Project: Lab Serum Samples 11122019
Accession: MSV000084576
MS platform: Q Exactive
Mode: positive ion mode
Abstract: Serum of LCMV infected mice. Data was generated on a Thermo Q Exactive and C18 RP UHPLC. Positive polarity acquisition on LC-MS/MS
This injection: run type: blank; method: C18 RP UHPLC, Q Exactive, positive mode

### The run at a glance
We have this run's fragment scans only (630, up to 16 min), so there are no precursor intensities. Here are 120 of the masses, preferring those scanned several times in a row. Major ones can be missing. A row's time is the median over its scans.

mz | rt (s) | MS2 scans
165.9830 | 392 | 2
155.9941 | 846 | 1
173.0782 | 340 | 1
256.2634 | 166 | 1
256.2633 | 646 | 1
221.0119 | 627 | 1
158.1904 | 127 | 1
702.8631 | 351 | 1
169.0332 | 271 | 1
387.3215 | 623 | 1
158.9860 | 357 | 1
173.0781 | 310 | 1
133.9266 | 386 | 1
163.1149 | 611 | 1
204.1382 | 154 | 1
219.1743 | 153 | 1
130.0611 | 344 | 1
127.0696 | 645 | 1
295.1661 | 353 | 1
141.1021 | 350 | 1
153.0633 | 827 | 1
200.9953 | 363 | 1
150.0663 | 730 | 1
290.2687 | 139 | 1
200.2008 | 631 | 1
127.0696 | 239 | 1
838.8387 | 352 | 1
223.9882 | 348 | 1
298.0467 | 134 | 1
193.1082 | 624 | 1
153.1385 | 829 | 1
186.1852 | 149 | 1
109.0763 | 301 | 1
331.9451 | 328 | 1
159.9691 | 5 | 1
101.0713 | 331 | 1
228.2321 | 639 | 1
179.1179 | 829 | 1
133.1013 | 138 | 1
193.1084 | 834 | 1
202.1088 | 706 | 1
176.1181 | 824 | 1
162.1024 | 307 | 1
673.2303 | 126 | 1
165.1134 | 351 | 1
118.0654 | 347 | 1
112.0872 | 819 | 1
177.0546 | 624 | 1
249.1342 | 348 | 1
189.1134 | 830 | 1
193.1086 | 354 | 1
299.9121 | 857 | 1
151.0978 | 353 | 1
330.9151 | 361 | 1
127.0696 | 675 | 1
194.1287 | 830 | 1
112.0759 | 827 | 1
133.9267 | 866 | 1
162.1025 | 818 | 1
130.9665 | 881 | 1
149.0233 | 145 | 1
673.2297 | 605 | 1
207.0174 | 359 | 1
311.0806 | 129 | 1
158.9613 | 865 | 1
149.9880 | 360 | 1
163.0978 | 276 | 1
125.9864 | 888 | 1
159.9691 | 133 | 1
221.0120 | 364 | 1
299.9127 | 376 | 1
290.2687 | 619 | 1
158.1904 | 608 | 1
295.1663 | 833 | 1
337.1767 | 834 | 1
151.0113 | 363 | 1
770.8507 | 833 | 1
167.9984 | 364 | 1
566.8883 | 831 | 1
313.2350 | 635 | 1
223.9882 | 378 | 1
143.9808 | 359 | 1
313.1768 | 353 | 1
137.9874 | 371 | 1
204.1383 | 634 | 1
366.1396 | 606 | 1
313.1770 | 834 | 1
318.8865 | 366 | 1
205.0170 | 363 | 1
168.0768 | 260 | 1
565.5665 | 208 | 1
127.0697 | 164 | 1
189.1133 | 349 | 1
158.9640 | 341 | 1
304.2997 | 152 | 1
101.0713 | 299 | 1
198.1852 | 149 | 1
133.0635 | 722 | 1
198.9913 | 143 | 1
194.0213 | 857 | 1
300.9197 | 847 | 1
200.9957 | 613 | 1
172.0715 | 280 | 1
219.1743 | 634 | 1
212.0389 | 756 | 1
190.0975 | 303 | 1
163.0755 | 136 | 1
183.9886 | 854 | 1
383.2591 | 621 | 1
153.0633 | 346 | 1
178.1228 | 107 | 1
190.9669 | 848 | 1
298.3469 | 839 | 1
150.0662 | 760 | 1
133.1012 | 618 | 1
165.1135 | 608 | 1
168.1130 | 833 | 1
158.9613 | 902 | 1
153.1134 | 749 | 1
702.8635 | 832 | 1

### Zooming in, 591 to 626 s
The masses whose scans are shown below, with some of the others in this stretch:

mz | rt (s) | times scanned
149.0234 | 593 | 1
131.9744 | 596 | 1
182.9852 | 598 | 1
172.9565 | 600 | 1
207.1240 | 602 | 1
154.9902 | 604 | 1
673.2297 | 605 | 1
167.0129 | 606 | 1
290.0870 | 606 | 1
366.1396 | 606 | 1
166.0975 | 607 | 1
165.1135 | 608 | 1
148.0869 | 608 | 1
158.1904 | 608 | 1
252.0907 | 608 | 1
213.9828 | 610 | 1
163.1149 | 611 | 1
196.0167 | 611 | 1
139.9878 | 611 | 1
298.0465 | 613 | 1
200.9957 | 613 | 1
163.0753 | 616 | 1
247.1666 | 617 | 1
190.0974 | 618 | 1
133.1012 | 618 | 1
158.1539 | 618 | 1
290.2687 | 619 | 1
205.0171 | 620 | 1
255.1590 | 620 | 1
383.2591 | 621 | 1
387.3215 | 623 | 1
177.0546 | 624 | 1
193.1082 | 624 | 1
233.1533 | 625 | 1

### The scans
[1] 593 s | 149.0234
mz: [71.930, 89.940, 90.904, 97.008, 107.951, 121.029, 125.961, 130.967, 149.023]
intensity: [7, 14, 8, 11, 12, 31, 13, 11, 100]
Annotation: Reads as inorganic or metal-containing ion.

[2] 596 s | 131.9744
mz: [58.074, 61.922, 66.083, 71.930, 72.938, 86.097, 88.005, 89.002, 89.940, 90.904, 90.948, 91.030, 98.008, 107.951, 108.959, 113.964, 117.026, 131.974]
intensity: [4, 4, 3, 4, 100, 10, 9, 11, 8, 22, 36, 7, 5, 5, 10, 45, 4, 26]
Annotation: Reads as inorganic or metal-containing ion.

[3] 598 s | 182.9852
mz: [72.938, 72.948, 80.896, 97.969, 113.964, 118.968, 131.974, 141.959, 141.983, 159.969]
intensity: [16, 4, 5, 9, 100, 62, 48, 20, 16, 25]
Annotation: Likely iron adduct ion: FeC5H7N2O2+.

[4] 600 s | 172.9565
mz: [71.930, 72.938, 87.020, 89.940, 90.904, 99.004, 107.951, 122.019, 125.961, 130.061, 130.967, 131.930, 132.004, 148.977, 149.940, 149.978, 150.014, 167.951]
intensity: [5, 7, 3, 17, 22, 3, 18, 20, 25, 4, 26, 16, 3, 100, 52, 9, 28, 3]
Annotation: Reads as inorganic or metal-containing ion.

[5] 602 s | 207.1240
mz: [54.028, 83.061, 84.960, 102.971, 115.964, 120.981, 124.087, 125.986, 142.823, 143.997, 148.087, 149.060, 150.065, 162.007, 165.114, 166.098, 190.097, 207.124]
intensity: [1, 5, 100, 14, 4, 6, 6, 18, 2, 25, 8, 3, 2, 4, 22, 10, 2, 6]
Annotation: Ion formula C10H15N4O+; adduct and structure open. A better scan would help confirm this. Some main peaks are unassigned, so the spectrum may be mixed.

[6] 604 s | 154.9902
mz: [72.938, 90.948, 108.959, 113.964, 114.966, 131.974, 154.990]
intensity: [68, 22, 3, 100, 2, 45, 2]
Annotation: Reads as inorganic or metal-containing ion.

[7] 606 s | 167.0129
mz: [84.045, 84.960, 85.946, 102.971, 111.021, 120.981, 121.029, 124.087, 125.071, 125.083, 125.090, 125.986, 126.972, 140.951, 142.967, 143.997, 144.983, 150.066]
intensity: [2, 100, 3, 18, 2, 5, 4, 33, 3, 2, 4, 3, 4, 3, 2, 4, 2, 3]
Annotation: Reads as inorganic or metal-containing ion.

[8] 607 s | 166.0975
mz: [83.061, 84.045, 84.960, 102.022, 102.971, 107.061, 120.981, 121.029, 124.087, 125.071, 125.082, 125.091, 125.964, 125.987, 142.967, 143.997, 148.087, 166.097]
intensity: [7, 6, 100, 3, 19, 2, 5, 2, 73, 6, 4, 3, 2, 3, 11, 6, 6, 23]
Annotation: Ion formula probably C8H12N3O+. Some main peaks are unassigned, so the spectrum may be mixed.

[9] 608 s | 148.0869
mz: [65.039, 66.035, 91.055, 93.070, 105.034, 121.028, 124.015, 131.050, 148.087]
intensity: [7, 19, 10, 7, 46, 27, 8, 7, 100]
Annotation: Ion formula probably C8H10N3+.

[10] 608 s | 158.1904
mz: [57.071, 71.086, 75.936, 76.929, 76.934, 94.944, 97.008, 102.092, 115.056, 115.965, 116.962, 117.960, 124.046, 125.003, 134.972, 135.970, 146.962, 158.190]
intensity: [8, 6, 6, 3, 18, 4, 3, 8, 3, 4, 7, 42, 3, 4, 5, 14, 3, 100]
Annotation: Ion formula probably C10H24N+.

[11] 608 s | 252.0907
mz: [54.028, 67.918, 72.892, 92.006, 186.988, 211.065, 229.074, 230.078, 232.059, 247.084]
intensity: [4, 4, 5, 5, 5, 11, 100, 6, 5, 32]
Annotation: Reads as metal adduct ion.

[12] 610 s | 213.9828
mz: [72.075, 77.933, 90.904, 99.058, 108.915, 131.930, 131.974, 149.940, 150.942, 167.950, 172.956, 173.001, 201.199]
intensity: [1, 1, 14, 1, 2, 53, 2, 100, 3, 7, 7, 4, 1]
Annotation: Reads as inorganic or metal-containing ion.

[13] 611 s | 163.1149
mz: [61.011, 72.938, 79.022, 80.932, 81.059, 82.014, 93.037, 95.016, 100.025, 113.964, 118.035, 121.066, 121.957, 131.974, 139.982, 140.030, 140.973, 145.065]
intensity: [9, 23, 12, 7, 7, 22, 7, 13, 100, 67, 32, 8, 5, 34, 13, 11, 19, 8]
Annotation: Ion formula probably C8H19OS+. This spectrum alone may not be enough to confirm it. Some main peaks are unassigned, so the spectrum may be mixed.

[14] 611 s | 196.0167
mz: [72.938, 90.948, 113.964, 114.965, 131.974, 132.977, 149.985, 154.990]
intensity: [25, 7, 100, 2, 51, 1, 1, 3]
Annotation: Reads as inorganic or metal-containing ion.

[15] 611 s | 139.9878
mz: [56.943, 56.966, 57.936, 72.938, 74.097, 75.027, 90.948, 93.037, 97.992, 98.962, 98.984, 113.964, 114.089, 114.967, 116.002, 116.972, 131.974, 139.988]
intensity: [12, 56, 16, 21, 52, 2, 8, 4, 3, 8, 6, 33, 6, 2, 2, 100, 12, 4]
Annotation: Reads as inorganic or metal-containing ion.

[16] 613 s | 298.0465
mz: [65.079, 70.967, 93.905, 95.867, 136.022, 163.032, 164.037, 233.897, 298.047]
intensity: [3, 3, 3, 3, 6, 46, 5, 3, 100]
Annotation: C15H12N3S2+; most likely C15H11N3S2 as [M+H]+. No structure assigned.
Peak formulas, by exact mass: 136.022: C7H6NS+ | 163.032: C8H7N2S+ | 298.047: C15H12N3S2+ precursor

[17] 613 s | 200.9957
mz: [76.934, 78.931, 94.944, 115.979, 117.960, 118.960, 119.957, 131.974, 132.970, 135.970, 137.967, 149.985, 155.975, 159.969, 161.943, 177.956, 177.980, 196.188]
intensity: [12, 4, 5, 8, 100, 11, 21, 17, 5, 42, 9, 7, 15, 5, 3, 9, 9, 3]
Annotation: Reads as inorganic or metal-containing ion.

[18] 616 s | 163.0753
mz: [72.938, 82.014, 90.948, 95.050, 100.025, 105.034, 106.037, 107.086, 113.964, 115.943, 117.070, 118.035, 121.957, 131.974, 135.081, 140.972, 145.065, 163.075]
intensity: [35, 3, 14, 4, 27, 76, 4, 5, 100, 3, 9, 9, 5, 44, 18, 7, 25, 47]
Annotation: Ion formula probably C10H11O2+. Some main peaks are unassigned, so the spectrum may be mixed.

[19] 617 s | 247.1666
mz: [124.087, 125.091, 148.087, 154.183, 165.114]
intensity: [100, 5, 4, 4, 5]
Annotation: Ion formula probably C12H19N6+.
Peak formulas, by exact mass: 124.087: C6H10N3+ | 148.087: C8H10N3+ loss of C4H9N3 | 165.114: C8H13N4+ loss of C4H6N2

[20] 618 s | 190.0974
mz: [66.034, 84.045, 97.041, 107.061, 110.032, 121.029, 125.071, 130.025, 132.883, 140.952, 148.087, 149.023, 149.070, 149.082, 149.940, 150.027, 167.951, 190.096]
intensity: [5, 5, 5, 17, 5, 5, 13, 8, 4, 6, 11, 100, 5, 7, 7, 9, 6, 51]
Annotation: Losses from the precursor: C2H2O to 148.087. Small ions: 148.087 C8H10N3+, 107.061 C6H7N2+. No confident formula. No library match.

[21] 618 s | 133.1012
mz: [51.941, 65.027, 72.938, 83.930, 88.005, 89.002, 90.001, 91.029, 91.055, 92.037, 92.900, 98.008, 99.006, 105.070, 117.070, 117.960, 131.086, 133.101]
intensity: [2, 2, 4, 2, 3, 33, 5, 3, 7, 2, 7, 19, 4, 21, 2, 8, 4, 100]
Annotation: Ion formula C10H13+; adduct and structure open.

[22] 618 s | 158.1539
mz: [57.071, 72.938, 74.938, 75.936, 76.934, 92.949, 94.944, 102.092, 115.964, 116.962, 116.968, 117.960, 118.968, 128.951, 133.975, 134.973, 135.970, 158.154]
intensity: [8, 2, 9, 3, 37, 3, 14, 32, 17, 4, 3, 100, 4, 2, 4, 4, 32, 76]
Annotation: Ion formula probably C9H20NO+. Some main peaks are unassigned, so the spectrum may be mixed.

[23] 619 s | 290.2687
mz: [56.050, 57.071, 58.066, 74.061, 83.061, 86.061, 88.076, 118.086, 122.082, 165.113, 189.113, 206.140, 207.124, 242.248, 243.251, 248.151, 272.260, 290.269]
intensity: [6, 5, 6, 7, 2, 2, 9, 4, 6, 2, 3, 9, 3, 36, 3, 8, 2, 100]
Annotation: C16H36NO3+; most likely C16H35NO3 as [M+H]+. No structure assigned.
Structure candidates for C16H32O3 [M+NH4]+, most likely first: 16-hydroxypalmitic acid, O=C(O)CCCCCCCCCCCCCCCO 13% | something else 87%
Peak formulas, by exact mass: 56.050: C3H6N+ | 57.071: C4H9+ | 58.066: C3H8N+ | 74.061: C3H8NO+ | 86.061: C4H8NO+ | 88.076: C4H10NO+ | 118.086: C5H12NO2+ | 122.082: C4H12NO3+ | 242.248: C15H32NO+ loss of CH4O2 | 272.260: C16H34NO2+ loss of H2O | 290.269: C16H36NO3+ precursor

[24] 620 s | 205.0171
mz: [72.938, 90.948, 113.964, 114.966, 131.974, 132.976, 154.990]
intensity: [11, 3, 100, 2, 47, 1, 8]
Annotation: Reads as inorganic or metal-containing ion.

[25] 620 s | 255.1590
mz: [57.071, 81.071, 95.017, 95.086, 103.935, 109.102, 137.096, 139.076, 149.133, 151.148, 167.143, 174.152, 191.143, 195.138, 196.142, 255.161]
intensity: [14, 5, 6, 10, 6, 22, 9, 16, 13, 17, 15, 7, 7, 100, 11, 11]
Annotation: C14H23O4+; most likely C14H22O4 as [M+H]+. No structure assigned.
Peak formulas, by exact mass: 57.071: C4H9+ | 81.071: C6H9+ | 95.086: C7H11+ | 109.102: C8H13+ | 137.096: C9H13O+ | 139.076: C8H11O2+ | 149.133: C11H17+ | 151.148: C11H19+ | 167.143: C11H19O+ loss of C3H4O3 | 191.143: C13H19O+ loss of CH2O2 + H2O | 195.138: C12H19O2+ loss of C2H4O2 | 255.161: C14H23O4+ precursor

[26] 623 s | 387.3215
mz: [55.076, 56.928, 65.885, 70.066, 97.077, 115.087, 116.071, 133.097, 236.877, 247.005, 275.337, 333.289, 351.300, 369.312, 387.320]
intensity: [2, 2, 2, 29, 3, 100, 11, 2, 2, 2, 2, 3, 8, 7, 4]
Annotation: [M+H]+ of C21H42N2O4; probably 3-hydroxyhexadecanoyl ornithine, CCCCCCCCCCCCCC(O)CC(=O)NC(CCCN)C(=O)O or a near isomer. Likely class: Carboxylic acids and derivatives.
Structure candidates for C21H42N2O4 [M+H]+, most likely first: 3-hydroxyhexadecanoyl ornithine, CCCCCCCCCCCCCC(O)CC(=O)NC(CCCN)C(=O)O 28% | something else 72%
Peak formulas, by exact mass: 70.066: C4H8N+ | 115.087: C5H11N2O+ | 116.071: C5H10NO2+ | 369.312: C21H41N2O3+ loss of H2O | 387.320: C21H43N2O4+ precursor

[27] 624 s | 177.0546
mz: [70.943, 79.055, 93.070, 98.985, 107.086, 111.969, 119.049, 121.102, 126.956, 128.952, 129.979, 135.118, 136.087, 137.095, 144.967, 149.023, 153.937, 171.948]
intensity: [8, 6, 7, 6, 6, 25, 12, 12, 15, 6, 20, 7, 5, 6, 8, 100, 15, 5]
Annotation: Ion formula probably C10H9O3+.
Peak formulas, by exact mass: 79.055: C6H7+ loss of C4H2O3 | 93.070: C7H9+ loss of C3O3 | 119.049: C8H7O+ loss of C2H2O2 | 149.023: C8H5O3+ loss of C2H4

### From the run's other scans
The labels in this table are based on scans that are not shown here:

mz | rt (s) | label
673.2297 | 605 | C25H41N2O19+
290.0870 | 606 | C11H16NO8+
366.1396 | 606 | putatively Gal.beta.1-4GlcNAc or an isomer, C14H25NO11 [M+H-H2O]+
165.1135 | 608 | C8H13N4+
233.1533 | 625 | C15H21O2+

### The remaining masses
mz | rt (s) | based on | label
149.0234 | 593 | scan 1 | probably an inorganic or metal-containing ion
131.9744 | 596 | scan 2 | probably an inorganic or metal-containing ion
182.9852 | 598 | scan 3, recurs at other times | probably an iron adduct ion (perhaps background, or a peak's tail)
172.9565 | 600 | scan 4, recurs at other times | probably an inorganic or metal-containing ion (perhaps background, or a peak's tail)
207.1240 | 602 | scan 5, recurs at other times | probably C10H15N4O+ (the spectrum may be mixed) (perhaps background, or a peak's tail)
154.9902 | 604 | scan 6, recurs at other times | probably an inorganic or metal-containing ion (perhaps background, or a peak's tail)
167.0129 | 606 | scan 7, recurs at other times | probably an inorganic or metal-containing ion (perhaps background, or a peak's tail)
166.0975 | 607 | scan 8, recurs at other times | tentatively C8H12N3O+ (the spectrum may be mixed) (perhaps background, or a peak's tail)
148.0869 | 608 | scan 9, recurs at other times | tentatively C8H10N3+ (perhaps background, or a peak's tail)
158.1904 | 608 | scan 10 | tentatively C10H24N+
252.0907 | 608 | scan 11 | probably a metal adduct ion
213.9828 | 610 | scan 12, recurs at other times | probably an inorganic or metal-containing ion (perhaps background, or a peak's tail)
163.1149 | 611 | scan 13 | tentatively C8H19OS+ (the spectrum may be mixed)
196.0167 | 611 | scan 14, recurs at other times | probably an inorganic or metal-containing ion (perhaps background, or a peak's tail)
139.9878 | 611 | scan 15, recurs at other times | probably an inorganic or metal-containing ion (perhaps background, or a peak's tail)
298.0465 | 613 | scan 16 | probably C15H11N3S2 [M+H]+
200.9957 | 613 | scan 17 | probably an inorganic or metal-containing ion
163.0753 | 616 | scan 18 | tentatively C10H11O2+ (the spectrum may be mixed)
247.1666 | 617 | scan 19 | tentatively C12H19N6+
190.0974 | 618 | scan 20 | unlabelled
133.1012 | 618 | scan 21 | probably C10H13+
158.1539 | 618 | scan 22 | tentatively C9H20NO+ (the spectrum may be mixed)
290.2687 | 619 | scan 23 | probably C16H35NO3 [M+H]+
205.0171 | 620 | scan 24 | probably an inorganic or metal-containing ion
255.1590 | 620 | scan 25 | probably C14H22O4 [M+H]+
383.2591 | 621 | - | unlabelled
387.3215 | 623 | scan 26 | likely 3-hydroxyhexadecanoyl ornithine or an isomer, C21H42N2O4 [M+H]+
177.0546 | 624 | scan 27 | tentatively C10H9O3+
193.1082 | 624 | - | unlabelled